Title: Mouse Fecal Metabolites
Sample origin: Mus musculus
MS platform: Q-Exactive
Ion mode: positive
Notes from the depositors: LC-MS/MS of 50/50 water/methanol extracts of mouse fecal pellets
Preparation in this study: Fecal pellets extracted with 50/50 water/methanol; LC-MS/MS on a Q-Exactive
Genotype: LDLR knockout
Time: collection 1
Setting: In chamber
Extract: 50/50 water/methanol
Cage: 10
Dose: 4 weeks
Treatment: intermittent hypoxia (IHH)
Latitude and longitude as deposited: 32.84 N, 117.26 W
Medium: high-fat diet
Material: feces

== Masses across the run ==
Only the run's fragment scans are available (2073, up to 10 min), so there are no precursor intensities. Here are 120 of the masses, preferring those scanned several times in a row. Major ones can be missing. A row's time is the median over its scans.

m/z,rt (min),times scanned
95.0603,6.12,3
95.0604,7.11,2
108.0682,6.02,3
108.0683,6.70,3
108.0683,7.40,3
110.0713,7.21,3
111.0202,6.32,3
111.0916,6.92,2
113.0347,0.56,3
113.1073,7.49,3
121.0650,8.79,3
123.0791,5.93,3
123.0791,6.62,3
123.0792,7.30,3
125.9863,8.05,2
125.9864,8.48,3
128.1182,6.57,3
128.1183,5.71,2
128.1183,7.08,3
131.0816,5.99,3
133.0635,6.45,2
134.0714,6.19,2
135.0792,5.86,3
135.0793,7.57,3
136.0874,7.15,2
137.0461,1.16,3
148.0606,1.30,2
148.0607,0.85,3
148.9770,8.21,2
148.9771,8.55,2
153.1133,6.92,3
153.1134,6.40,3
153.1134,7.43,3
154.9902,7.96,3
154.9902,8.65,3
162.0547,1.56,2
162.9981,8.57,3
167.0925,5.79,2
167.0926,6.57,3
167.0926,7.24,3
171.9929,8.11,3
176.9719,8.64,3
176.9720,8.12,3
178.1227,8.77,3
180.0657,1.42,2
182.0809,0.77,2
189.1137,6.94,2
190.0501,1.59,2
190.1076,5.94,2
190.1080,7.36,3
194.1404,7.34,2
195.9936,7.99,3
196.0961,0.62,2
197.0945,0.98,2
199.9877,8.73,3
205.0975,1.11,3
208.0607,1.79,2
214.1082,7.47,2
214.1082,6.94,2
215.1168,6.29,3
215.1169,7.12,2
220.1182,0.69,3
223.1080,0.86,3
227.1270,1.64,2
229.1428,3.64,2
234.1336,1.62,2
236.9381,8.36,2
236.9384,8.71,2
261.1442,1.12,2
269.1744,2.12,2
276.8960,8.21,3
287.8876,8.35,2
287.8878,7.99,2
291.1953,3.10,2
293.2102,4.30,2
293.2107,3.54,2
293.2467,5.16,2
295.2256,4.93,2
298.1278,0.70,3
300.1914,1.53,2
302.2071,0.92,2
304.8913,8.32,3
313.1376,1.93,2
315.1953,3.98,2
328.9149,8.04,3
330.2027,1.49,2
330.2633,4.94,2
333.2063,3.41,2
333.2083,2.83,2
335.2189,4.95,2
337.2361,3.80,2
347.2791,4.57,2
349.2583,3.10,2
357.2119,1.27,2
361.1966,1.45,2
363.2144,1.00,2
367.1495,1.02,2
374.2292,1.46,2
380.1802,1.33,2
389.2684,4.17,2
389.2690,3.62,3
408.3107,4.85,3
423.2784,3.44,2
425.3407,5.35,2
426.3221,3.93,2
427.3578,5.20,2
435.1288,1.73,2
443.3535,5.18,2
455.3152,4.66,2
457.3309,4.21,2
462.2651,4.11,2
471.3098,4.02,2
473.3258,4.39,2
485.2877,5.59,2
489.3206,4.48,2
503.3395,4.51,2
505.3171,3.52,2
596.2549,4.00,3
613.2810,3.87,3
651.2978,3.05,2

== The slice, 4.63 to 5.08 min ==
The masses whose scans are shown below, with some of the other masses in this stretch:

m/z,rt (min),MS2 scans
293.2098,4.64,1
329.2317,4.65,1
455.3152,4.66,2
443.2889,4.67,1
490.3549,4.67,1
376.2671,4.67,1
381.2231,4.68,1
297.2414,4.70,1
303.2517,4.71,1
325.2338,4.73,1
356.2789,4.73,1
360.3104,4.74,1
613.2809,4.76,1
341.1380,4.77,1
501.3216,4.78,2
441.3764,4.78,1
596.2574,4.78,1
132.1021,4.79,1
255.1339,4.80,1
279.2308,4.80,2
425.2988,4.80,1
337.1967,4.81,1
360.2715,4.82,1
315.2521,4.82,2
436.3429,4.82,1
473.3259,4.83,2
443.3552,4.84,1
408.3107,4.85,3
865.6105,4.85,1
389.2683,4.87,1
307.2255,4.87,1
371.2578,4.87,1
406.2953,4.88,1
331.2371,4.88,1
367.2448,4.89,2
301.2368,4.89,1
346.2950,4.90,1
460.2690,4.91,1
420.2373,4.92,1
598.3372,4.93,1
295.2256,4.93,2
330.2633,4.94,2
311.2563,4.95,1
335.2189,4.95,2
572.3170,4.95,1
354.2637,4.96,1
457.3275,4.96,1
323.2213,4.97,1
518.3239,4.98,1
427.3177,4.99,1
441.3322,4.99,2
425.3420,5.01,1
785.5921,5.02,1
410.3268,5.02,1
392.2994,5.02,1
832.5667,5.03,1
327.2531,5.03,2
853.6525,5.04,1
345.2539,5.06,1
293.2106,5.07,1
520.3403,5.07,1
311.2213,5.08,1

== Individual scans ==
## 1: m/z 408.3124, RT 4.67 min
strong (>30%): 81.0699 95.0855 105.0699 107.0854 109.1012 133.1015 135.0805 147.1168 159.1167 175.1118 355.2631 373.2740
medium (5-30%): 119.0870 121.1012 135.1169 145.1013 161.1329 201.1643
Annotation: C24H42NO4+; most likely C24H38O4 as [M+NH4]+. No structure assigned.
Annotated peaks:
- 81.0699 C6H9+
- 95.0855 C7H11+
- 105.0699 C8H9+
- 107.0854 C8H11+
- 109.1012 C8H13+
- 133.1015 C10H13+
- 135.0805 C9H11O+
- 135.1169 C10H15+
- 145.1013 C11H13+
- 147.1168 C11H15+
- 159.1167 C12H15+
- 161.1329 C12H17+
- 175.1118 C12H15O+
- 201.1643 C15H21+
- 355.2631 C24H35O2+ (loss of 2 H2O + NH3)
- 373.2740 C24H37O3+ (loss of H2O + NH3)

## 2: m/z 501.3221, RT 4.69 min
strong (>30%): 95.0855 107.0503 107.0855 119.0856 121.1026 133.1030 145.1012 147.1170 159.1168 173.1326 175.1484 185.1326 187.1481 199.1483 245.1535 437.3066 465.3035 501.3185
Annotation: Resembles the [M+H]+ spectrum of ilexgeninA (CC1CCC2(C(=O)O)CCC3(C)C(=CCC4C5(C)CCC(O)C(C)(C(=O)O)C5CCC43C)C2C1(C)O, m/z 503.3367); the precursor differs by -H2. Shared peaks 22, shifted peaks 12. Ion C30H45O6+, neutral C30H44O6. The scaffold is a hypothesis.
Annotated peaks:
- 95.0855 C7H11+
- 107.0855 C8H11+
- 119.0856 C9H11+
- 145.1012 C11H13+
- 147.1170 C11H15+
- 159.1168 C12H15+
- 173.1326 C13H17+
- 175.1484 C13H19+
- 185.1326 C14H17+
- 187.1481 C14H19+
- 199.1483 C15H19+
- 245.1535 C16H21O2+
- 437.3066 C29H41O3+ (loss of CH2O2 + H2O)
- 465.3035 C30H41O4+ (loss of 2 H2O)
- 501.3185 precursor

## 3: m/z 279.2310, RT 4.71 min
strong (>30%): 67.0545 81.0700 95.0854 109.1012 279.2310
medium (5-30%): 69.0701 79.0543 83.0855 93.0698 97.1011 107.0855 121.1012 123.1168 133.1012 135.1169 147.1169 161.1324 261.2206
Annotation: Composition C18H31O2+; not identified further. Possibly formed in the source.
Annotated peaks:
- 67.0545 C5H7+
- 69.0701 C5H9+
- 79.0543 C6H7+
- 81.0700 C6H9+
- 83.0855 C6H11+
- 93.0698 C7H9+
- 95.0854 C7H11+
- 97.1011 C7H13+
- 107.0855 C8H11+
- 109.1012 C8H13+
- 123.1168 C9H15+
- 133.1012 C10H13+
- 135.1169 C10H15+
- 147.1169 C11H15+
- 161.1324 C12H17+
- 261.2206 C18H29O+ (loss of H2O)
- 279.2310 precursor

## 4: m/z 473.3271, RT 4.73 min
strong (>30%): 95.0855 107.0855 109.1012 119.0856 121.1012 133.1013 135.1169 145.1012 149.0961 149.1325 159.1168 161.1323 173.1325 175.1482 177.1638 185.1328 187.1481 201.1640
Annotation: Level 3: related to the [M+H]+ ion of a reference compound, C=C(C)C1CCC2(C(=O)O)CCC3(C)C(CCC4C5(C)CCC(=O)C(C)(C)C5C(O)CC43C)C12, with +O -CH2 (+1.9793 Da). (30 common, 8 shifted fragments) Formula C29H44O5, [M+H]+. The formula is firmer than the structure.
Annotated peaks:
- 95.0855 C7H11+
- 107.0855 C8H11+
- 109.1012 C8H13+
- 119.0856 C9H11+
- 133.1013 C10H13+
- 135.1169 C10H15+
- 145.1012 C11H13+
- 149.0961 C10H13O+
- 149.1325 C11H17+
- 159.1168 C12H15+
- 161.1323 C12H17+
- 173.1325 C13H17+
- 175.1482 C13H19+
- 177.1638 C13H21+
- 185.1328 C14H17+
- 187.1481 C14H19+
- 201.1640 C15H21+

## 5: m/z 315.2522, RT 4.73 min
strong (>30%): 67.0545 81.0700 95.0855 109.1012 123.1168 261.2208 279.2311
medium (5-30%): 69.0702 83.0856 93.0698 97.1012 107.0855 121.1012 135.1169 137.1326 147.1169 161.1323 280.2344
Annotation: C18H35O4+; most likely C18H34O4 as [M+H]+. No structure assigned.
Annotated peaks:
- 67.0545 C5H7+
- 69.0702 C5H9+
- 81.0700 C6H9+
- 83.0856 C6H11+
- 93.0698 C7H9+
- 95.0855 C7H11+
- 97.1012 C7H13+
- 107.0855 C8H11+
- 109.1012 C8H13+
- 123.1168 C9H15+
- 135.1169 C10H15+
- 137.1326 C10H17+
- 147.1169 C11H15+
- 161.1323 C12H17+
- 261.2208 C18H29O+ (loss of 3 H2O)
- 279.2311 C18H31O2+ (loss of 2 H2O)
Chance of each structure for C18H34O4 [M+H]+:
- 18-hydroxy-(9,10)-epoxy-octadecanoate, O=C(O)CCCCCCCC1OC1CCCCCCCCO, p=0.10
- not listed, p=0.90

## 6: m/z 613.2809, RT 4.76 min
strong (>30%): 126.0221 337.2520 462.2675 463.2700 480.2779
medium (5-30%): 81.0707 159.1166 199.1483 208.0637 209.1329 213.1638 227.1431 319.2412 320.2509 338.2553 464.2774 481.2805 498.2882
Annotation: Tentatively 3-Sulfocholyltaurine, CC(CCC(=O)NCCS(=O)(=O)O)C1CCC2C3C(O)CC4CC(OS(=O)(=O)O)CCC4(C)C3CC(O)C12C or a related isomer (C26H45NO10S2, [M+NH4]+).
Annotated peaks:
- 81.0707 C6H9+
- 126.0221 C2H8NO3S+
- 159.1166 C12H15+
- 199.1483 C15H19+
- 208.0637 C7H14NO4S+
- 213.1638 C16H21+
- 227.1431 C16H19O+
- 498.2882 C23H48NO6S2+
Chance of each structure for C26H45NO10S2 [M+NH4]+:
- 3-Sulfocholyltaurine, CC(CCC(=O)NCCS(=O)(=O)O)C1CCC2C3C(O)CC4CC(OS(=O)(=O)O)CCC4(C)C3CC(O)C12C, p=0.28
- CC(CCC(=O)NCCS(=O)(=O)O)C1CCC2C3C(OS(=O)(=O)O)CC4CC(O)CCC4(C)C3CC(O)C12C, p=0.14
- CC(CCC(=O)NCCS(=O)(=O)O)C1CCC2C3C(O)CC4CC(O)CCC4(C)C3CC(OS(=O)(=O)O)C12C (in silico), p=0.03
- not listed, p=0.55

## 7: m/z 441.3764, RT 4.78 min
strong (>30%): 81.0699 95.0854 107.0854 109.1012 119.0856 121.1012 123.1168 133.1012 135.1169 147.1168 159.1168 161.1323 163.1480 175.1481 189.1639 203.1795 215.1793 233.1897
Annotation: Tentative composition C30H49O2+. Class: Prenol lipids. A better scan would help confirm this.
Annotated peaks:
- 81.0699 C6H9+
- 95.0854 C7H11+
- 107.0854 C8H11+
- 109.1012 C8H13+
- 119.0856 C9H11+
- 123.1168 C9H15+
- 133.1012 C10H13+
- 135.1169 C10H15+
- 147.1168 C11H15+
- 159.1168 C12H15+
- 161.1323 C12H17+
- 163.1480 C12H19+
- 175.1481 C13H19+
- 189.1639 C14H21+
- 203.1795 C15H23+
- 215.1793 C16H23+
- 233.1897 C16H25O+

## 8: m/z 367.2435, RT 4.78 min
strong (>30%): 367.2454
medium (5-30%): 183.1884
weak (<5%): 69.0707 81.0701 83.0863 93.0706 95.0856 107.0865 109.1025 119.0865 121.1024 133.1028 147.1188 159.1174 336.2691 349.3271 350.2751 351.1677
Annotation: Fragments with one fitting formula: 159.1174 C12H15+, 119.0865 C9H11+, 109.1025 C8H13+, 107.0865 C8H11+, 95.0856 C7H11+, 93.0706 C7H9+, 83.0863 C6H11+, 81.0701 C6H9+, 69.0707 C5H9+.

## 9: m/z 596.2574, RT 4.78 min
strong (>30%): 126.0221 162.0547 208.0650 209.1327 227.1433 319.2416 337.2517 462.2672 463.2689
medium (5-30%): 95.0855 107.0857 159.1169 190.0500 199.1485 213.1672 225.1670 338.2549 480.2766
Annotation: Comes out with scan 6, and together they fit one molecule, C26H45NO10S2, as [M+NH4]+ there and [M+H]+ here. Tentatively 3-Sulfocholyltaurine, CC(CCC(=O)NCCS(=O)(=O)O)C1CCC2C3C(O)CC4CC(OS(=O)(=O)O)CCC4(C)C3CC(O)C12C or a related isomer (C26H45NO10S2, [M+H]+). Class: Steroids and steroid derivatives.
Annotated peaks:
- 95.0855 C7H11+
- 107.0857 C8H11+
- 126.0221 C2H8NO3S+
- 159.1169 C12H15+
- 162.0547 C9H8NO2+
- 190.0500 C10H8NO3+
- 199.1485 C15H19+
- 208.0650 C7H14NO4S+
- 209.1327 C16H17+
- 213.1672 C13H25S+
- 225.1670 C14H25S+
- 227.1433 C16H19O+
- 319.2416 C24H31+
- 337.2517 C24H33O+
Chance of each structure for C26H45NO10S2 [M+H]+:
- 3-Sulfocholyltaurine, CC(CCC(=O)NCCS(=O)(=O)O)C1CCC2C3C(O)CC4CC(OS(=O)(=O)O)CCC4(C)C3CC(O)C12C, p=0.11
- CC(CCC(=O)NCCS(=O)(=O)O)C1CCC2C3C(OS(=O)(=O)O)CC4CC(O)CCC4(C)C3CC(O)C12C, p=0.08
- CC(CCC(=O)NCCS(=O)(=O)O)C1CCC2C3C(OS(=O)(=O)O)C(O)C4CC(O)CCC4(C)C3CCC12C, p=0.03
- not listed, p=0.78

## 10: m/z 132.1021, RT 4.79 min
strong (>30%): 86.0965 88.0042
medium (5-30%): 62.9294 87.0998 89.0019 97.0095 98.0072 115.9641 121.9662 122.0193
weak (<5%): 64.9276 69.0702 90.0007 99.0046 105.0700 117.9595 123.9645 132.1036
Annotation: C6H14NO2+; most likely C6H13NO2 as [M+H]+. No structure assigned. Class: Carboxylic acids and derivatives.
Annotated peaks:
- 69.0702 C5H9+ (loss of CH5NO2)
- 86.0965 C5H12N+ (loss of CH2O2)
Chance of each structure for C6H13NO2 [M+H]+:
- Leucine, CC(C)CC(N)C(=O)O, p=0.07
- Isoleucine, CCC(C)C(N)C(=O)O, p=0.06
- Norleucine, CCCCC(N)C(=O)O, p=0.04
- not listed, p=0.83

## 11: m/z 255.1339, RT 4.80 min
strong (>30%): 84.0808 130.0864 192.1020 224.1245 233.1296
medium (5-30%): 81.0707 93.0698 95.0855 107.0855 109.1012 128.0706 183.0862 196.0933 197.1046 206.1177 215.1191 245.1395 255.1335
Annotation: Composition C12H19N2O4+; not identified further. Class: Carboxylic acids and derivatives. A better scan would help confirm this.
Annotated peaks:
- 81.0707 C6H9+
- 84.0808 C5H10N+
- 93.0698 C7H9+
- 95.0855 C7H11+
- 107.0855 C8H11+
- 109.1012 C8H13+
- 128.0706 C6H10NO2+
- 130.0864 C6H12NO2+
- 192.1020 C11H14NO2+ (loss of CH5NO2)
- 255.1335 precursor
Chance of each structure for C12H18N2O4 [M+H]+:
- Furosine, NC(CCCCNCC(=O)c1ccco1)C(=O)O, p=0.29
- Pyridosine, Cc1cc(=O)c(O)cn1CCCCC(N)C(=O)O, p=0.11
- not listed, p=0.60

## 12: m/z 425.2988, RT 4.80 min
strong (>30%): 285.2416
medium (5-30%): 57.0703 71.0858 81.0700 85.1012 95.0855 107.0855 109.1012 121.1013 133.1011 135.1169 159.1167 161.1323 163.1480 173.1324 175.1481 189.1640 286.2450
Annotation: Ranked ion formulas (unconfirmed): C23H41N2O5+, score 0.16. Fragments with one fitting formula: 173.1324 C13H17+, 163.1480 C12H19+, 161.1323 C12H17+, 159.1167 C12H15+, 135.1169 C10H15+, 133.1011 C10H13+, 109.1012 C8H13+, 107.0855 C8H11+, 95.0855 C7H11+, 85.1012 C6H13+, 81.0700 C6H9+, 71.0858 C5H11+, 57.0703 C4H9+.

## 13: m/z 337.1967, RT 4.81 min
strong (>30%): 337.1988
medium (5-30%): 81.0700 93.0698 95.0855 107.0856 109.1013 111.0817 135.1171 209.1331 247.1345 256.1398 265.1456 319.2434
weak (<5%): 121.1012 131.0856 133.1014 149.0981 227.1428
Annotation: Fragments with one fitting formula: 135.1171 C10H15+, 133.1014 C10H13+, 131.0856 C10H11+, 111.0817 C7H11O+, 109.1013 C8H13+, 107.0856 C8H11+, 95.0855 C7H11+, 93.0698 C7H9+, 81.0700 C6H9+.

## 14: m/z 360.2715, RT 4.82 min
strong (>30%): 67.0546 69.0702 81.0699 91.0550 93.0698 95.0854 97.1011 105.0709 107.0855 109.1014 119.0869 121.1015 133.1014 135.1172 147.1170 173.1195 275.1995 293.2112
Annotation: Tentative composition C19H38NO5+. A better scan would help confirm this.
Annotated peaks:
- 67.0546 C5H7+
- 69.0702 C5H9+
- 81.0699 C6H9+
- 91.0550 C7H7+
- 93.0698 C7H9+
- 95.0854 C7H11+
- 97.1011 C7H13+
- 105.0709 C8H9+
- 107.0855 C8H11+
- 109.1014 C8H13+
- 119.0869 C9H11+
- 133.1014 C10H13+
- 135.1172 C10H15+
- 147.1170 C11H15+
- 275.1995 C18H27O2+
- 293.2112 C18H29O3+

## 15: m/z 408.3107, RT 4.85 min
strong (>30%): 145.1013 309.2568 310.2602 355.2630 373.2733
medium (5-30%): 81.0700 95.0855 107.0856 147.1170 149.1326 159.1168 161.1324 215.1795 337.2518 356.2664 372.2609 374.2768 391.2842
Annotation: Composition C24H42NO4+; not identified further.
Annotated peaks:
- 81.0700 C6H9+
- 95.0855 C7H11+
- 107.0856 C8H11+
- 145.1013 C11H13+
- 147.1170 C11H15+
- 149.1326 C11H17+
- 159.1168 C12H15+
- 161.1324 C12H17+
- 215.1795 C16H23+
- 309.2568 C23H33+
- 337.2518 C24H33O+
- 355.2630 C24H35O2+ (loss of 2 H2O + NH3)
- 373.2733 C24H37O3+ (loss of H2O + NH3)
- 391.2842 C24H39O4+ (loss of NH3)

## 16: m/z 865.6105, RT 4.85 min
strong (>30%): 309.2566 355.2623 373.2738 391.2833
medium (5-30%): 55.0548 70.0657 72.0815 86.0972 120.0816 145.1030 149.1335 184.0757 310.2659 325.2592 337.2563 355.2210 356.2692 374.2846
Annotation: Fragments with one fitting formula: 149.1335 C11H17+, 120.0816 C8H10N+, 86.0972 C5H12N+, 72.0815 C4H10N+, 70.0657 C4H8N+, 55.0548 C4H7+.

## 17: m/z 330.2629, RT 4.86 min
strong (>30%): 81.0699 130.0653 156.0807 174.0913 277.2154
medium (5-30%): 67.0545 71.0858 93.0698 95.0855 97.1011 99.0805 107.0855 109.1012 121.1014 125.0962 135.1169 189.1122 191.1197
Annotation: Composition C18H36NO4+; not identified further.
Annotated peaks:
- 67.0545 C5H7+
- 71.0858 C5H11+
- 81.0699 C6H9+
- 93.0698 C7H9+
- 95.0855 C7H11+
- 97.1011 C7H13+
- 99.0805 C6H11O+
- 107.0855 C8H11+
- 109.1012 C8H13+
- 125.0962 C8H13O+
- 135.1169 C10H15+
- 189.1122 C9H17O4+
- 277.2154 C18H29O2+ (loss of 2 H2O + NH3)

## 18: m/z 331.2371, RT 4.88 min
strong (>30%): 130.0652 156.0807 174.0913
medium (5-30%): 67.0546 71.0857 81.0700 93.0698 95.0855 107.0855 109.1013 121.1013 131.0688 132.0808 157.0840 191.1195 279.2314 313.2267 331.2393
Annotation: Tentative composition C20H31N2O2+.
Annotated peaks:
- 67.0546 C5H7+
- 71.0857 C5H11+
- 81.0700 C6H9+
- 93.0698 C7H9+
- 95.0855 C7H11+
- 107.0855 C8H11+
- 109.1013 C8H13+
- 130.0652 C9H8N+
- 132.0808 C9H10N+
- 156.0807 C11H10N+
- 174.0913 C11H12NO+
- 191.1195 C11H15N2O+
- 313.2267 C20H29N2O+ (loss of H2O)
- 331.2393 precursor

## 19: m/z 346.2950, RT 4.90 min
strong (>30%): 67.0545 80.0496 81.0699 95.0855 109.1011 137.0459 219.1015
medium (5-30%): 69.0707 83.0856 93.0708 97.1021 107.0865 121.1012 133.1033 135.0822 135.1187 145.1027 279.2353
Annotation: Composition C19H40NO4+; not identified further.
Annotated peaks:
- 67.0545 C5H7+
- 69.0707 C5H9+
- 80.0496 C5H6N+
- 81.0699 C6H9+
- 83.0856 C6H11+
- 93.0708 C7H9+
- 95.0855 C7H11+
- 97.1021 C7H13+
- 107.0865 C8H11+
- 109.1011 C8H13+

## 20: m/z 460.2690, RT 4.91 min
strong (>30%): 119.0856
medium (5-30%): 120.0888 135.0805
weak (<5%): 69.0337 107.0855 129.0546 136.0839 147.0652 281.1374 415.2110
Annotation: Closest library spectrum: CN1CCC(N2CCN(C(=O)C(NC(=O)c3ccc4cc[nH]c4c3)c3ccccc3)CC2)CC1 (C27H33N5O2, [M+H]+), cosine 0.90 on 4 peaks; too weak to name it. Fragments with one fitting formula: 119.0856 C9H11+.

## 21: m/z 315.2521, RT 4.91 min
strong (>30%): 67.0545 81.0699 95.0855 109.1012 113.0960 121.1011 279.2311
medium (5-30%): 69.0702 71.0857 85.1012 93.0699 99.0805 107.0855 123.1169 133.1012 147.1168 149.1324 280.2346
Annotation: C18H35O4+; most likely C18H34O4 as [M+H]+. No structure assigned. Class: Fatty Acyls.
Annotated peaks:
- 67.0545 C5H7+
- 69.0702 C5H9+
- 71.0857 C5H11+
- 81.0699 C6H9+
- 85.1012 C6H13+
- 93.0699 C7H9+
- 95.0855 C7H11+
- 99.0805 C6H11O+
- 107.0855 C8H11+
- 109.1012 C8H13+
- 113.0960 C7H13O+
- 123.1169 C9H15+
- 133.1012 C10H13+
- 147.1168 C11H15+
- 149.1324 C11H17+
- 279.2311 C18H31O2+ (loss of 2 H2O)

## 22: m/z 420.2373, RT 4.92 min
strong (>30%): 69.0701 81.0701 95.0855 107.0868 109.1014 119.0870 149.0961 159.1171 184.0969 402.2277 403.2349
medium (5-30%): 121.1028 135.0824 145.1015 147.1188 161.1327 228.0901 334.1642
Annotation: Neutral losses: H2O to 402.2277. Fragments with one fitting formula: 161.1327 C12H17+, 159.1171 C12H15+, 145.1015 C11H13+, 109.1014 C8H13+, 107.0868 C8H11+, 95.0855 C7H11+, 81.0701 C6H9+, 69.0701 C5H9+.

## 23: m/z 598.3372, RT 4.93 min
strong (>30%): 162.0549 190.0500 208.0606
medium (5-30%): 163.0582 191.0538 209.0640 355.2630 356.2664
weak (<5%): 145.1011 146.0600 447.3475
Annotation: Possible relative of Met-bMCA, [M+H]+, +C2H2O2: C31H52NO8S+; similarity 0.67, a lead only.

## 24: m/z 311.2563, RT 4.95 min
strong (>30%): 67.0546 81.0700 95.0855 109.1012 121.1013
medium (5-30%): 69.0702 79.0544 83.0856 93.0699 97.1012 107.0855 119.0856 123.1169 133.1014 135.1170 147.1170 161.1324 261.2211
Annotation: Composition C19H35O3+; not identified further. A better scan would help confirm this.
Annotated peaks:
- 67.0546 C5H7+
- 69.0702 C5H9+
- 79.0544 C6H7+
- 81.0700 C6H9+
- 83.0856 C6H11+
- 93.0699 C7H9+
- 95.0855 C7H11+
- 97.1012 C7H13+
- 107.0855 C8H11+
- 109.1012 C8H13+
- 119.0856 C9H11+
- 123.1169 C9H15+
- 133.1014 C10H13+
- 135.1170 C10H15+
- 147.1170 C11H15+
- 161.1324 C12H17+
- 261.2211 C18H29O+

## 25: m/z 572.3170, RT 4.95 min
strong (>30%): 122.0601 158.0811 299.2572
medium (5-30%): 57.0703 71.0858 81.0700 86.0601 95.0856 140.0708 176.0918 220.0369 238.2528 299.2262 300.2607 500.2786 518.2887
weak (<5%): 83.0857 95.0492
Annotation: Fragments with one fitting formula: 95.0856 C7H11+, 86.0601 C4H8NO+, 81.0700 C6H9+, 71.0858 C5H11+, 57.0703 C4H9+.

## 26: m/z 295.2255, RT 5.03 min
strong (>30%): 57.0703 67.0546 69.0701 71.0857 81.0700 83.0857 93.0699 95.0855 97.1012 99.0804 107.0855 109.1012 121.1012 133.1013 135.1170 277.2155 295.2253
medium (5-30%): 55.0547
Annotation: Composition C18H31O3+; not identified further.
Annotated peaks:
- 55.0547 C4H7+
- 57.0703 C4H9+
- 67.0546 C5H7+
- 69.0701 C5H9+
- 71.0857 C5H11+
- 81.0700 C6H9+
- 83.0857 C6H11+
- 93.0699 C7H9+
- 95.0855 C7H11+
- 97.1012 C7H13+
- 99.0804 C6H11O+
- 107.0855 C8H11+
- 109.1012 C8H13+
- 133.1013 C10H13+
- 135.1170 C10H15+
- 277.2155 C18H29O2+ (loss of H2O)
- 295.2253 precursor

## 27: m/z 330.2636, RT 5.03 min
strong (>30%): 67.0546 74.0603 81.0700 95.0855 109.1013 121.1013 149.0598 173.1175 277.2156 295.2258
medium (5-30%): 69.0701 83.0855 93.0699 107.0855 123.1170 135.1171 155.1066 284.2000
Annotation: Composition C18H36NO4+; not identified further.
Annotated peaks:
- 67.0546 C5H7+
- 69.0701 C5H9+
- 81.0700 C6H9+
- 83.0855 C6H11+
- 93.0699 C7H9+
- 95.0855 C7H11+
- 107.0855 C8H11+
- 109.1013 C8H13+
- 123.1170 C9H15+
- 135.1171 C10H15+
- 149.0598 C9H9O2+
- 155.1066 C9H15O2+
- 173.1175 C9H17O3+
- 277.2156 C18H29O2+ (loss of 2 H2O + NH3)
- 295.2258 C18H31O3+ (loss of H2O + NH3)

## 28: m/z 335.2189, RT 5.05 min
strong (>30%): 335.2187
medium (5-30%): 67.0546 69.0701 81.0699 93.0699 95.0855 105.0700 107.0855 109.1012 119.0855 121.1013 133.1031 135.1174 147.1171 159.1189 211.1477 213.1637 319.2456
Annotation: C20H31O4+; most likely C20H30O4 as [M+H]+. No structure assigned.
Annotated peaks:
- 67.0546 C5H7+
- 69.0701 C5H9+
- 81.0699 C6H9+
- 93.0699 C7H9+
- 95.0855 C7H11+
- 105.0700 C8H9+
- 107.0855 C8H11+
- 109.1012 C8H13+
- 119.0855 C9H11+
- 135.1174 C10H15+
- 147.1171 C11H15+
- 213.1637 C16H21+
- 335.2187 precursor

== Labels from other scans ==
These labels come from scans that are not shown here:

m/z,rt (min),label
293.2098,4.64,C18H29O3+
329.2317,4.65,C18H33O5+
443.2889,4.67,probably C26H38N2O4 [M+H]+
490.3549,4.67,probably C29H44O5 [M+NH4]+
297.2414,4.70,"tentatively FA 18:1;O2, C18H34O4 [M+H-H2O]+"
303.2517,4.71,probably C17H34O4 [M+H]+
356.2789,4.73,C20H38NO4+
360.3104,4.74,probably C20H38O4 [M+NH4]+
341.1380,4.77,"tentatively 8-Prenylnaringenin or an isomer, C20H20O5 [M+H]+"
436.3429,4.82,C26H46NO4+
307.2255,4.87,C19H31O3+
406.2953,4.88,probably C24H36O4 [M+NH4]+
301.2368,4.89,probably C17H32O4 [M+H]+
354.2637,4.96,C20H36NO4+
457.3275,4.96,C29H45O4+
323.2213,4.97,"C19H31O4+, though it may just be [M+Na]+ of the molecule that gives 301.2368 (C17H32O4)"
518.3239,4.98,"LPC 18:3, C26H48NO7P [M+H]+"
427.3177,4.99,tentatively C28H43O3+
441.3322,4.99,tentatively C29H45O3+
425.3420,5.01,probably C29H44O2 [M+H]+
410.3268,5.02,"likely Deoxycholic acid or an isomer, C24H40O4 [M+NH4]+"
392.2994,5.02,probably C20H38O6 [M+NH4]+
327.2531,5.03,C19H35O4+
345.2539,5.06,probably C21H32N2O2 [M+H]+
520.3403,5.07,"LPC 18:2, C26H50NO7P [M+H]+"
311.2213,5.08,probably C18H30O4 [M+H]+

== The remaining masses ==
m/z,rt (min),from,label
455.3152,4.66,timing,probably [M+H-H2O]+ of the molecule that gives 490.3549 (C29H44O5)
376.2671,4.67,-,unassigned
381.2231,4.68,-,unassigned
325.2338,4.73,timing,probably [M+Na]+ of the molecule that gives 303.2517 (C17H34O4)
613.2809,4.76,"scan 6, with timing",probably [M+NH4]+ of the molecule that gives 596.2574 (tentatively 3-Sulfocholyltaurine or an isomer)
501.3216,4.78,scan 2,probably C30H44O6 [M+H]+
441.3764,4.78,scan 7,tentatively C30H49O2+
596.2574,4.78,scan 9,"tentatively 3-Sulfocholyltaurine or an isomer, C26H45NO10S2 [M+H]+"
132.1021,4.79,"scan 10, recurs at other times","probably C6H13NO2 [M+H]+ (perhaps background, or a peak's tail)"
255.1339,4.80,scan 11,probably C12H19N2O4+
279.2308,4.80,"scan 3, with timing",probably [M+H-2H2O]+ of the molecule that gives 315.2521 (C18H34O4)
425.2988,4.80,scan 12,unassigned
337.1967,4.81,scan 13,unassigned
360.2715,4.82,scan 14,tentatively C19H38NO5+
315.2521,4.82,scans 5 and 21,probably C18H34O4 [M+H]+
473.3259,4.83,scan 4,probably C29H44O5 [M+H]+
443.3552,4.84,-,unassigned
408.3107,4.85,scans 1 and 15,probably C24H38O4 [M+NH4]+
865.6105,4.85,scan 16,unassigned
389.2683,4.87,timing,probably [M+H]+ of the molecule that gives 406.2953 (C24H36O4)
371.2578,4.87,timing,probably [M+H-H2O]+ of the molecule that gives 406.2953 (C24H36O4)
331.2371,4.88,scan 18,tentatively C20H31N2O2+
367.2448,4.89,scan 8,unassigned
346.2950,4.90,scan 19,C19H40NO4+
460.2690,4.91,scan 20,unassigned
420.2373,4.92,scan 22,unassigned
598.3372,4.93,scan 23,unassigned
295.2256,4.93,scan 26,C18H31O3+
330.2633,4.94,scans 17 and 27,C18H36NO4+
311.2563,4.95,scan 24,probably C19H35O3+
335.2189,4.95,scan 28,probably C20H30O4 [M+H]+
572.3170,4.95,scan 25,unassigned
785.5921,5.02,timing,probably [2M+H]+ of the molecule that gives 410.3268 (likely Deoxycholic acid or an isomer)
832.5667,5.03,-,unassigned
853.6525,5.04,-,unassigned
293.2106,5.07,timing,probably [M+H-H2O]+ of the molecule that gives 311.2213 (C18H30O4)

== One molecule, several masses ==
- At 4.67 min, 2 masses probably come from one molecule, C29H44O5: 490.3549 [M+NH4]+ and 455.3152 [M+H-H2O]+.
- At 4.71 min, 2 masses probably come from one molecule, C17H34O4: 303.2517 [M+H]+ and 325.2338 [M+Na]+.
- At 4.78 min, 2 masses probably come from one molecule, tentatively 3-Sulfocholyltaurine or an isomer (C26H45NO10S2): 596.2574 [M+H]+ and 613.2809 [M+NH4]+.
- At 4.82 min, 2 masses probably come from one molecule, C18H34O4: 315.2521 [M+H]+ and 279.2308 [M+H-2H2O]+.
- At 4.88 min, 3 masses probably come from one molecule, C24H36O4: 406.2953 [M+NH4]+, 389.2683 [M+H]+ and 371.2578 [M+H-H2O]+.
- At 5.02 min, 2 masses probably come from one molecule, likely Deoxycholic acid or an isomer (C24H40O4): 410.3268 [M+NH4]+ and 785.5921 [2M+H]+.
- At 5.08 min, 2 masses probably come from one molecule, C18H30O4: 311.2213 [M+H]+ and 293.2106 [M+H-H2O]+.